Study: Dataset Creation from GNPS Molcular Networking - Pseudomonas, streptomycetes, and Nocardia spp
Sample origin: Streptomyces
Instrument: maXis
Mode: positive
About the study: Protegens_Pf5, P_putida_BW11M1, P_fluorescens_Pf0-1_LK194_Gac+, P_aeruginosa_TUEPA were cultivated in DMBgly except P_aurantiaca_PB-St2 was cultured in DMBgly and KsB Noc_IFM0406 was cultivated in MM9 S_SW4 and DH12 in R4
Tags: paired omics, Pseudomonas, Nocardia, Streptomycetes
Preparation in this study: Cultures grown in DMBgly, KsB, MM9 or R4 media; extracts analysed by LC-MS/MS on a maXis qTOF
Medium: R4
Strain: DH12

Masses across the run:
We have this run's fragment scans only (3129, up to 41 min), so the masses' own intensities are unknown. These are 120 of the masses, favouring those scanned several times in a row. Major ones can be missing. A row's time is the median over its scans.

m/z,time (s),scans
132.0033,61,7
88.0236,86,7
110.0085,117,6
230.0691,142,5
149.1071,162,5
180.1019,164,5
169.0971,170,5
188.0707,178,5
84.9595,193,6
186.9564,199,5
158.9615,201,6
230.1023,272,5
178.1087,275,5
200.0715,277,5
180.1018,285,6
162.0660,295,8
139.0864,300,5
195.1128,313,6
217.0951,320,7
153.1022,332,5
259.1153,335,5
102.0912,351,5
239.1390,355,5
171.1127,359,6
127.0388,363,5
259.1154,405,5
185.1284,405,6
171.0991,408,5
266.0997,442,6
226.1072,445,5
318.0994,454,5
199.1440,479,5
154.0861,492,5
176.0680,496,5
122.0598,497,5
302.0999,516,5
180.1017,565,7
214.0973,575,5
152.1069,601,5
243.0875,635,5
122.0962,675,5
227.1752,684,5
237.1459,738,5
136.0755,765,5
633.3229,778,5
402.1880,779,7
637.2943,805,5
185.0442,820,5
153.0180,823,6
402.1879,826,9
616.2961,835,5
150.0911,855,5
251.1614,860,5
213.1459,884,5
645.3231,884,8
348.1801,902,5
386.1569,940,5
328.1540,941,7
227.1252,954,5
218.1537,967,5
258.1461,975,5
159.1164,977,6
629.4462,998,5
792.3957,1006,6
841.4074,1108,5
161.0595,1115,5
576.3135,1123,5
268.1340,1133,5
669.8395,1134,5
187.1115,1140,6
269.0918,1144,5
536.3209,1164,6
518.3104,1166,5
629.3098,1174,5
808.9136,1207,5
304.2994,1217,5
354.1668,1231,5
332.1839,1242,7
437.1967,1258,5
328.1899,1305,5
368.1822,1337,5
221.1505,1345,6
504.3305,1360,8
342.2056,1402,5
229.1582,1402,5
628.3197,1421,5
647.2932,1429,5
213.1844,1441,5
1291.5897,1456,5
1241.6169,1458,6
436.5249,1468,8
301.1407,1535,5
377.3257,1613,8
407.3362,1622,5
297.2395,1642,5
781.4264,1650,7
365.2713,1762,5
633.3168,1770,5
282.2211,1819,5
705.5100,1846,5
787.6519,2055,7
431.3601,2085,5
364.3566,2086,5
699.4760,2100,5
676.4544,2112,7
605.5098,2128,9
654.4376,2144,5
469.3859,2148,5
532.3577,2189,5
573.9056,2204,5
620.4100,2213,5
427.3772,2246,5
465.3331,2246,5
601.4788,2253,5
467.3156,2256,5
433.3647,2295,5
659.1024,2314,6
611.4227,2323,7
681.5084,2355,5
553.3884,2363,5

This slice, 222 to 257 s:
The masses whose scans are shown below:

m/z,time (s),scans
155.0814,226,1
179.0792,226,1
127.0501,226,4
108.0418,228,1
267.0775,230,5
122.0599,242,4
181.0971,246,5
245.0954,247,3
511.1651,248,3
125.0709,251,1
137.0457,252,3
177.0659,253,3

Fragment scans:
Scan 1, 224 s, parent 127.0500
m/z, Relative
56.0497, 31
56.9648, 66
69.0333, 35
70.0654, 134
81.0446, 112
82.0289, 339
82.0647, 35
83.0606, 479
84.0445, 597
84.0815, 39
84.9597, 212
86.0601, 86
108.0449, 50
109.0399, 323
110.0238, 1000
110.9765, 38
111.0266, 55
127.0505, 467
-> Ion C5H7N2O2+, likely [M+H]+ of C5H6N2O2; structure open. Estimated probability 0.99. Likely class: Diazines.
Possible structures for C5H6N2O2 [M+H]+ (probability): Thymine, Cc1cnc(O)nc1O, p=34% | 6-hydroxy-5-methyl-1H-pyrazin-2-one, Cc1ncc(=O)[nH]c1O, p=4% | none of these, p=62%
Peak assignments: 81.0446 C4H5N2+ loss of CH2O2 | 82.0289 C4H4NO+ loss of CH3NO | 83.0606 C4H7N2+ loss of CO2 | 84.0445 C4H6NO+ loss of HNCO | 109.0399 C5H5N2O+ loss of H2O | 110.0238 C5H4NO2+ loss of NH3 | 127.0505 C5H7N2O2+ precursor

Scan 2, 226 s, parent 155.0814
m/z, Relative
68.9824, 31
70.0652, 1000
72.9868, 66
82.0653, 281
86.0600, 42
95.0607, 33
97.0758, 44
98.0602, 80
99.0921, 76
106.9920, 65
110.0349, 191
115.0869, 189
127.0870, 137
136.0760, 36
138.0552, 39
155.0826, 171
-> Tentatively Cyclo-prolylglycine, O=C1NCC(=O)N2CCCC12 or a related isomer (C7H10N2O2, [M+H]+). Estimated probability 0.58. Likely class: Carboxylic acids and derivatives.
Peak assignments: 70.0652 C4H8N+ loss of C3H3NO2 | 82.0653 C5H8N+ loss of C2H3NO2 | 86.0600 C4H8NO+ loss of C3H3NO | 97.0758 C5H9N2+ loss of C2H2O2 | 98.0602 C5H8NO+ loss of C2H3NO | 99.0921 C5H11N2+ loss of C2O2 | 127.0870 C6H11N2O+ loss of CO | 155.0826 C7H11N2O2+ precursor

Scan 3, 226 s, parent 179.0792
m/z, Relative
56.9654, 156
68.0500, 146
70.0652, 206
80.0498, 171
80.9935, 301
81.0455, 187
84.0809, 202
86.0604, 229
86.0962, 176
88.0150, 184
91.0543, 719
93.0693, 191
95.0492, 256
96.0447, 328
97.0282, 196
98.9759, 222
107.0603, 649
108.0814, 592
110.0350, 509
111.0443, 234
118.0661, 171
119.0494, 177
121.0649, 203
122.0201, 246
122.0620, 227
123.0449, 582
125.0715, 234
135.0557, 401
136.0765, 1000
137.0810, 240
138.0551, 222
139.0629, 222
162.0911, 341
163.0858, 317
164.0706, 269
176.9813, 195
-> Fragments with one fitting formula: 125.0715 C6H9N2O+, 111.0443 C6H7O2+, 110.0350 C4H4N3O+, 108.0814 C7H10N+, 107.0603 C6H7N2+, 96.0447 C5H6NO+, 95.0492 C6H7O+, 86.0962 C5H12N+, 86.0604 C4H8NO+, 84.0809 C5H10N+, 81.0455 C4H5N2+, 80.0498 C5H6N+, 70.0652 C4H8N+, 68.0500 C4H6N+. Often a marker: 86.0962 (leucine or isoleucine immonium), 84.0809 (lysine or pipecolate immonium), 70.0652 (proline immonium); isomers are possible.

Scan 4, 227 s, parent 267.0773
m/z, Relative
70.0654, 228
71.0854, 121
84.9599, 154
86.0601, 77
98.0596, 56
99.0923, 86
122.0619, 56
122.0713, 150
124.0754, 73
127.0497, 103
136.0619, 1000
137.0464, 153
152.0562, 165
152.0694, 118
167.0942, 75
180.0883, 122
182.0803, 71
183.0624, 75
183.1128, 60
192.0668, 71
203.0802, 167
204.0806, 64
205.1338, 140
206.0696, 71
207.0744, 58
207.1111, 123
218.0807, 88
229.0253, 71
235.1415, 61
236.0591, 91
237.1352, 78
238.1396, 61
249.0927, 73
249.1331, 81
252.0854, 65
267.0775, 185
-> Best ion formula, uncertain: C10H16N2NaO3S+. A better scan would help confirm this. Estimated probability 0.67.
Possible structures for C10H16N2O3S [M+Na]+ (probability): Cyclo(L-Pro-OMet), C[S+]([O-])CCC1NC(=O)C2CCCN2C1=O, p=26% | none of these, p=74%
Peak assignments: 70.0654 C4H8N+ loss of C6H8NNaO3S | 71.0854 C5H11+ loss of C5H5N2NaO3S | 86.0601 C4H8NO+ loss of C6H8NNaO2S | 98.0596 C5H8NO+ loss of C5H8NNaO2S | 99.0923 C5H11N2+ loss of C5H5NaO3S | 124.0754 C7H10NO+ loss of C3H6NNaO2S | 127.0497 C5H7N2O2+ loss of C5H9NaOS | 152.0694 C6H11NNaO2+ loss of C4H5NOS | 183.1128 C9H15N2O2+ loss of CHNaOS | 203.0802 C9H12N2NaO2+ loss of CH4OS | 207.0744 C8H12N2NaO3+ loss of C2H4S | 207.1111 C9H16N2NaO2+ loss of COS | 267.0775 C10H16N2NaO3S+ precursor

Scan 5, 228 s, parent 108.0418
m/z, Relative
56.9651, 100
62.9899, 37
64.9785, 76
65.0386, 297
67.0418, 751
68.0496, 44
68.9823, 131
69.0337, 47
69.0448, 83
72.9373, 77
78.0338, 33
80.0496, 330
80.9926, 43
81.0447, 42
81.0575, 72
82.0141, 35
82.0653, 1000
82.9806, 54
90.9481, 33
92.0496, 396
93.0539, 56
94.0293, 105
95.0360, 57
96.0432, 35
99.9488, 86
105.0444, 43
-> Ion formula C4H7NNaO+; adduct and structure open. Another ion of the same compound would help confirm this. Much of the strong signal is not assigned to this ion.

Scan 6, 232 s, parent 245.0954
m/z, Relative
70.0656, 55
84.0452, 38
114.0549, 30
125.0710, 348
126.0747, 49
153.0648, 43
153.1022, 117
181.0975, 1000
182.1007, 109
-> Ion C10H17N2O3S+, likely [M+H]+ of C10H16N2O3S; structure open. Estimated probability 0.96. Likely class: Carboxylic acids and derivatives.
Possible structures for C10H16N2O3S [M+H]+ (probability): Cyclo(L-Pro-OMet), C[S+]([O-])CCC1NC(=O)C2CCCN2C1=O, p=45% | none of these, p=55%
Peak assignments: 70.0656 C4H8N+ loss of C6H9NO3S | 125.0710 C6H9N2O+ loss of C4H8O2S | 153.1022 C8H13N2O+ loss of C2H4O2S | 181.0975 C9H13N2O2+ loss of CH4OS

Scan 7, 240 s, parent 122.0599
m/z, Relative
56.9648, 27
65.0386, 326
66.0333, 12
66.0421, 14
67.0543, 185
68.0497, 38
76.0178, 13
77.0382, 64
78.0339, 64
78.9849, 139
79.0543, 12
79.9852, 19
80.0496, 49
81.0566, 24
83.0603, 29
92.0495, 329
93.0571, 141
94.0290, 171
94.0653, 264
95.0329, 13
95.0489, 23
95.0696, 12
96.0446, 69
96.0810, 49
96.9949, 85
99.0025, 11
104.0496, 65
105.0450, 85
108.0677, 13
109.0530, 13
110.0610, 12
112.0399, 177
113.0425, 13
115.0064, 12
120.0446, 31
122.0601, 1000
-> Ion formula C7H8NO+; adduct and structure open. Estimated probability 1.00.
Peak assignments: 65.0386 C5H5+ loss of C2H3NO | 67.0543 C5H7+ loss of C2HNO | 68.0497 C4H6N+ loss of C3H2O | 77.0382 C6H5+ loss of CH3NO | 78.0339 C5H4N+ loss of C2H4O | 80.0496 C5H6N+ loss of C2H2O | 92.0495 C6H6N+ loss of CH2O | 93.0571 C6H7N+• | 94.0290 C5H4NO+ loss of C2H4 | 94.0653 C6H8N+ loss of CO | 95.0489 C6H7O+ loss of HCN | 96.0446 C5H6NO+ loss of C2H2 | 104.0496 C7H6N+ loss of H2O | 122.0601 C7H8NO+ precursor

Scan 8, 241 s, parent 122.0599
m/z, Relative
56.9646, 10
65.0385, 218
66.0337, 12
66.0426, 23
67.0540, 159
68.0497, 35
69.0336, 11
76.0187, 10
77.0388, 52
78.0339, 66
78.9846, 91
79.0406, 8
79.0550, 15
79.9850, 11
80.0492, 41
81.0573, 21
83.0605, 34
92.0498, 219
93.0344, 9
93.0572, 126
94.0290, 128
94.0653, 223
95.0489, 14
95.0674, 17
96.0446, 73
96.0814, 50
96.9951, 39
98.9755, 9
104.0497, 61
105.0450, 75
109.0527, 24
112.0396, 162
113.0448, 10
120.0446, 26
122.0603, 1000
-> Ion formula C7H8NO+; adduct and structure open. Estimated probability 1.00.
Peak assignments: 65.0385 C5H5+ loss of C2H3NO | 66.0337 C4H4N+ loss of C3H4O | 67.0540 C5H7+ loss of C2HNO | 68.0497 C4H6N+ loss of C3H2O | 69.0336 C4H5O+ loss of C3H3N | 77.0388 C6H5+ loss of CH3NO | 78.0339 C5H4N+ loss of C2H4O | 79.0550 C6H7+ loss of HNCO | 80.0492 C5H6N+ loss of C2H2O | 92.0498 C6H6N+ loss of CH2O | 93.0344 C6H5O+ loss of CH3N | 93.0572 C6H7N+• | 94.0290 C5H4NO+ loss of C2H4 | 94.0653 C6H8N+ loss of CO | 95.0489 C6H7O+ loss of HCN | 96.0446 C5H6NO+ loss of C2H2 | 104.0497 C7H6N+ loss of H2O | 109.0527 C6H7NO+• | 122.0603 C7H8NO+ precursor

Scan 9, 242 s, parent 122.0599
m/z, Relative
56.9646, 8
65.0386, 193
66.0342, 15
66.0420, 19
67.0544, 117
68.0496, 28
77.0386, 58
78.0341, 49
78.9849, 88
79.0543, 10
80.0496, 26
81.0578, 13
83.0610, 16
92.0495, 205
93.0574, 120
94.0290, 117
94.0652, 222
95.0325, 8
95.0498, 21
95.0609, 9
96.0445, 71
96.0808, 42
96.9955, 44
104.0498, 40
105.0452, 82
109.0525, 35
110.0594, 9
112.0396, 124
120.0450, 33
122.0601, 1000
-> Ion formula C7H8NO+; adduct and structure open. Estimated probability 1.00.
Peak assignments: 65.0386 C5H5+ loss of C2H3NO | 66.0342 C4H4N+ loss of C3H4O | 67.0544 C5H7+ loss of C2HNO | 68.0496 C4H6N+ loss of C3H2O | 77.0386 C6H5+ loss of CH3NO | 78.0341 C5H4N+ loss of C2H4O | 79.0543 C6H7+ loss of HNCO | 80.0496 C5H6N+ loss of C2H2O | 92.0495 C6H6N+ loss of CH2O | 93.0574 C6H7N+• | 94.0290 C5H4NO+ loss of C2H4 | 94.0652 C6H8N+ loss of CO | 95.0498 C6H7O+ loss of HCN | 96.0445 C5H6NO+ loss of C2H2 | 104.0498 C7H6N+ loss of H2O | 109.0525 C6H7NO+• | 122.0601 C7H8NO+ precursor

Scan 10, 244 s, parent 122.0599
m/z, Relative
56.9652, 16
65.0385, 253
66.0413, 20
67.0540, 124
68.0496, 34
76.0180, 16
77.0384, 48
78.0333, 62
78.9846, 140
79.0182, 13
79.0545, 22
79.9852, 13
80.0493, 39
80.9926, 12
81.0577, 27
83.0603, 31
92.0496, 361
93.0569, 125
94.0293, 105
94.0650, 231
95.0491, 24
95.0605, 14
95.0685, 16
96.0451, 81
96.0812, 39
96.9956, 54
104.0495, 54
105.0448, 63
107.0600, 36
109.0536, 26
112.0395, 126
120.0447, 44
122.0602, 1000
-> Ion formula C7H8NO+; adduct and structure open. Estimated probability 1.00.
Peak assignments: 65.0385 C5H5+ loss of C2H3NO | 67.0540 C5H7+ loss of C2HNO | 68.0496 C4H6N+ loss of C3H2O | 77.0384 C6H5+ loss of CH3NO | 78.0333 C5H4N+ loss of C2H4O | 79.0545 C6H7+ loss of HNCO | 80.0493 C5H6N+ loss of C2H2O | 92.0496 C6H6N+ loss of CH2O | 93.0569 C6H7N+• | 94.0293 C5H4NO+ loss of C2H4 | 94.0650 C6H8N+ loss of CO | 95.0491 C6H7O+ loss of HCN | 96.0451 C5H6NO+ loss of C2H2 | 104.0495 C7H6N+ loss of H2O | 122.0602 C7H8NO+ precursor

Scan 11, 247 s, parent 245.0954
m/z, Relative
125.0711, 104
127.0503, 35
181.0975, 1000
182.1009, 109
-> Ion C10H17N2O3S+, likely [M+H]+ of C10H16N2O3S; structure open. Estimated probability 1.00. Likely class: Carboxylic acids and derivatives.
Possible structures for C10H16N2O3S [M+H]+ (probability): Cyclo(L-Pro-OMet), C[S+]([O-])CCC1NC(=O)C2CCCN2C1=O, p=46% | none of these, p=54%
Peak assignments: 125.0711 C6H9N2O+ loss of C4H8O2S | 181.0975 C9H13N2O2+ loss of CH4OS

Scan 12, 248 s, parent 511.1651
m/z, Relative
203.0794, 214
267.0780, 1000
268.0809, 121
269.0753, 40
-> This mass peaks at the same time as that of scan 6, and together they fit one molecule, C10H16N2O3S, as [M+H]+ there and [2M+Na]+ here. That would make the ion C20H32N4NaO6S2+.
Peak assignments: 203.0794 C9H12N2NaO2+

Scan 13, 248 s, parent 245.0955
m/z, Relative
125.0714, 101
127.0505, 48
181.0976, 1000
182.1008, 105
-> Ion C10H17N2O3S+, likely [M+H]+ of C10H16N2O3S; structure open. Estimated probability 1.00. Likely class: Carboxylic acids and derivatives.
Possible structures for C10H16N2O3S [M+H]+ (probability): Cyclo(L-Pro-OMet), C[S+]([O-])CCC1NC(=O)C2CCCN2C1=O, p=46% | none of these, p=54%
Peak assignments: 125.0714 C6H9N2O+ loss of C4H8O2S | 127.0505 C5H7N2O2+ loss of C5H10OS | 181.0976 C9H13N2O2+ loss of CH4OS

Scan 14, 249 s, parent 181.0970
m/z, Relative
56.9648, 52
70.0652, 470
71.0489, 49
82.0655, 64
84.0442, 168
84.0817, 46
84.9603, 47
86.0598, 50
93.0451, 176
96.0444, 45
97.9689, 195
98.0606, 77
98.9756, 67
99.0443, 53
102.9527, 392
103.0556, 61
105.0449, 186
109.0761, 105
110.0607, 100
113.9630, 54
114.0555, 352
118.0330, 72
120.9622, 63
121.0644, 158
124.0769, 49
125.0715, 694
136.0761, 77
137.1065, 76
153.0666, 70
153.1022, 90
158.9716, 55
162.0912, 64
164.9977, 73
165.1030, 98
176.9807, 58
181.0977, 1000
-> Best ion formula, uncertain: C9H13N2O2+. Estimated probability 0.55.
Peak assignments: 70.0652 C4H8N+ loss of C5H5NO2 | 71.0489 C4H7O+ loss of C5H6N2O | 82.0655 C5H8N+ loss of C4H5NO2 | 84.0442 C4H6NO+ loss of C5H7NO | 84.0817 C5H10N+ loss of C4H3NO2 | 86.0598 C4H8NO+ loss of C5H5NO | 93.0451 C5H5N2+ loss of C4H8O2 | 96.0444 C5H6NO+ loss of C4H7NO | 98.0606 C5H8NO+ loss of C4H5NO | 99.0443 C5H7O2+ loss of C4H6N2 | 105.0449 C6H5N2+ loss of C3H8O2 | 109.0761 C6H9N2+ loss of C3H4O2 | 110.0607 C6H8NO+ loss of C3H5NO | 114.0555 C5H8NO2+ loss of C4H5N | 121.0644 C8H9O+ loss of CH4N2O | 124.0769 C7H10NO+ loss of C2H3NO | 125.0715 C6H9N2O+ loss of C3H4O | 136.0761 C8H10NO+ loss of CH3NO | 153.0666 C7H9N2O2+ loss of C2H4 | 153.1022 C8H13N2O+ loss of CO | 181.0977 C9H13N2O2+ precursor

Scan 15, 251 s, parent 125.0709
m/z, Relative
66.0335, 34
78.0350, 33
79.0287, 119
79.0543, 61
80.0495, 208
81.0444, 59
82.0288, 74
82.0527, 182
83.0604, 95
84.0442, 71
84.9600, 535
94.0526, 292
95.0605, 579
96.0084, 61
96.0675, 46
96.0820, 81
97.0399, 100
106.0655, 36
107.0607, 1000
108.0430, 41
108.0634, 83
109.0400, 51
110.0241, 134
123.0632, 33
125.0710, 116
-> Ion formula C6H9N2O+; adduct and structure open. Estimated probability 1.00.
Peak assignments: 79.0287 C4H3N2+ loss of C2H6O | 80.0495 C5H6N+ loss of CH3NO | 81.0444 C4H5N2+ loss of C2H4O | 82.0288 C4H4NO+ loss of C2H5N | 83.0604 C4H7N2+ loss of C2H2O | 84.0442 C4H6NO+ loss of C2H3N | 94.0526 C5H6N2+• | 95.0605 C5H7N2+ loss of CH2O | 97.0399 C4H5N2O+ loss of C2H4 | 107.0607 C6H7N2+ loss of H2O | 109.0400 C5H5N2O+ loss of CH4 | 125.0710 C6H9N2O+ precursor

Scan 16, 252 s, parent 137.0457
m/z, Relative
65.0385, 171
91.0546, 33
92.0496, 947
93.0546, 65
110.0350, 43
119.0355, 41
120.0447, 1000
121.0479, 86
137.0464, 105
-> Ion C5H5N4O+, likely [M+H]+ of C5H4N4O; structure open. Much of the strong signal is not assigned to this ion.

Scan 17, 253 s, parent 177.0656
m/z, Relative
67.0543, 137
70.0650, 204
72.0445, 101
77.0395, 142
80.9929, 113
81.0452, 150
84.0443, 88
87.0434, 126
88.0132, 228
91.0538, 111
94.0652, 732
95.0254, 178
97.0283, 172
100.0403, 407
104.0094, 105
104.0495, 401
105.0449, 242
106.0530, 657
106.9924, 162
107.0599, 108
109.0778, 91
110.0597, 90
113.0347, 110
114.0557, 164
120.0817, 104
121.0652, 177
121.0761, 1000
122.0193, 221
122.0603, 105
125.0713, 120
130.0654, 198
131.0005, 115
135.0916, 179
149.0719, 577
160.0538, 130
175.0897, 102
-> Ion C9H9N2O2+, likely [M+H]+ of C9H8N2O2; structure open. Estimated probability 0.72.
Peak assignments: 67.0543 C5H7+ loss of C4H2N2O2 | 72.0445 C3H6NO+ loss of C6H3NO | 77.0395 C6H5+ loss of C3H4N2O2 | 81.0452 C4H5N2+ loss of C5H4O2 | 84.0443 C4H6NO+ loss of C5H3NO | 91.0538 C7H7+ loss of C2H2N2O2 | 94.0652 C6H8N+ loss of C3HNO2 | 97.0283 C5H5O2+ loss of C4H4N2 | 100.0403 C4H6NO2+ loss of C5H3N | 104.0495 C7H6N+ loss of C2H3NO2 | 105.0449 C6H5N2+ loss of C3H4O2 | 106.0530 C6H6N2+• | 107.0599 C6H7N2+ loss of C3H2O2 | 110.0597 C6H8NO+ loss of C3HNO | 113.0347 C4H5N2O2+ loss of C5H4 | 121.0652 C8H9O+ loss of CN2O | 121.0761 C7H9N2+ loss of C2O2 | 122.0603 C7H8NO+ loss of C2HNO | 149.0719 C8H9N2O+ loss of CO

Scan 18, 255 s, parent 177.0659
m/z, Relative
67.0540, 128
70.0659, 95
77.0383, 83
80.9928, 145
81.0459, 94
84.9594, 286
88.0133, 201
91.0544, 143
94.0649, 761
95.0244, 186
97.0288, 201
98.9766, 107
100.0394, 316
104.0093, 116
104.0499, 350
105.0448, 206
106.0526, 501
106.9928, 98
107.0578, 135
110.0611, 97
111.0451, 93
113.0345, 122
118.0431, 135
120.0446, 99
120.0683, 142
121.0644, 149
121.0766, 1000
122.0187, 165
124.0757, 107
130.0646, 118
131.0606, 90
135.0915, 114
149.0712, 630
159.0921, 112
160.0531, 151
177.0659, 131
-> Ion formula C9H9N2O2+; adduct and structure open. Estimated probability 0.98.
Peak assignments: 67.0540 C5H7+ loss of C4H2N2O2 | 77.0383 C6H5+ loss of C3H4N2O2 | 81.0459 C4H5N2+ loss of C5H4O2 | 91.0544 C7H7+ loss of C2H2N2O2 | 94.0649 C6H8N+ loss of C3HNO2 | 95.0244 C4H3N2O+ loss of C5H6O | 97.0288 C5H5O2+ loss of C4H4N2 | 100.0394 C4H6NO2+ loss of C5H3N | 104.0499 C7H6N+ loss of C2H3NO2 | 105.0448 C6H5N2+ loss of C3H4O2 | 106.0526 C6H6N2+• | 110.0611 C6H8NO+ loss of C3HNO | 111.0451 C6H7O2+ loss of C3H2N2 | 113.0345 C4H5N2O2+ loss of C5H4 | 120.0446 C7H6NO+ loss of C2H3NO | 120.0683 C7H8N2+• | 121.0644 C8H9O+ loss of CN2O | 121.0766 C7H9N2+ loss of C2O2 | 131.0606 C8H7N2+ loss of CH2O2 | 149.0712 C8H9N2O+ loss of CO | 177.0659 C9H9N2O2+ precursor

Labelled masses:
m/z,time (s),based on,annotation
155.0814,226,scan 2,"tentatively Cyclo-prolylglycine or an isomer, C7H10N2O2 [M+H]+"
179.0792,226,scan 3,not assigned
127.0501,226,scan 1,probably C5H6N2O2 [M+H]+
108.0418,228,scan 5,probably C4H7NNaO+ (the spectrum may be mixed)
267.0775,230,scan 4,tentatively C10H16N2NaO3S+
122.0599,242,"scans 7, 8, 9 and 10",C7H8NO+
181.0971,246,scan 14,tentatively C9H13N2O2+
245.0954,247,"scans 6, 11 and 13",probably C10H16N2O3S [M+H]+
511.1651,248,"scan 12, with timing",probably [2M+Na]+ of the molecule that gives 245.0954 (C10H16N2O3S)
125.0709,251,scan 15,C6H9N2O+
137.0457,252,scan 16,probably C5H4N4O [M+H]+ (the spectrum may be mixed)
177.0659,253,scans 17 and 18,probably C9H8N2O2 [M+H]+

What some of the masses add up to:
- At 247 s, 2 masses probably come from one molecule, C10H16N2O3S: 245.0954 [M+H]+ and 511.1651 [2M+Na]+.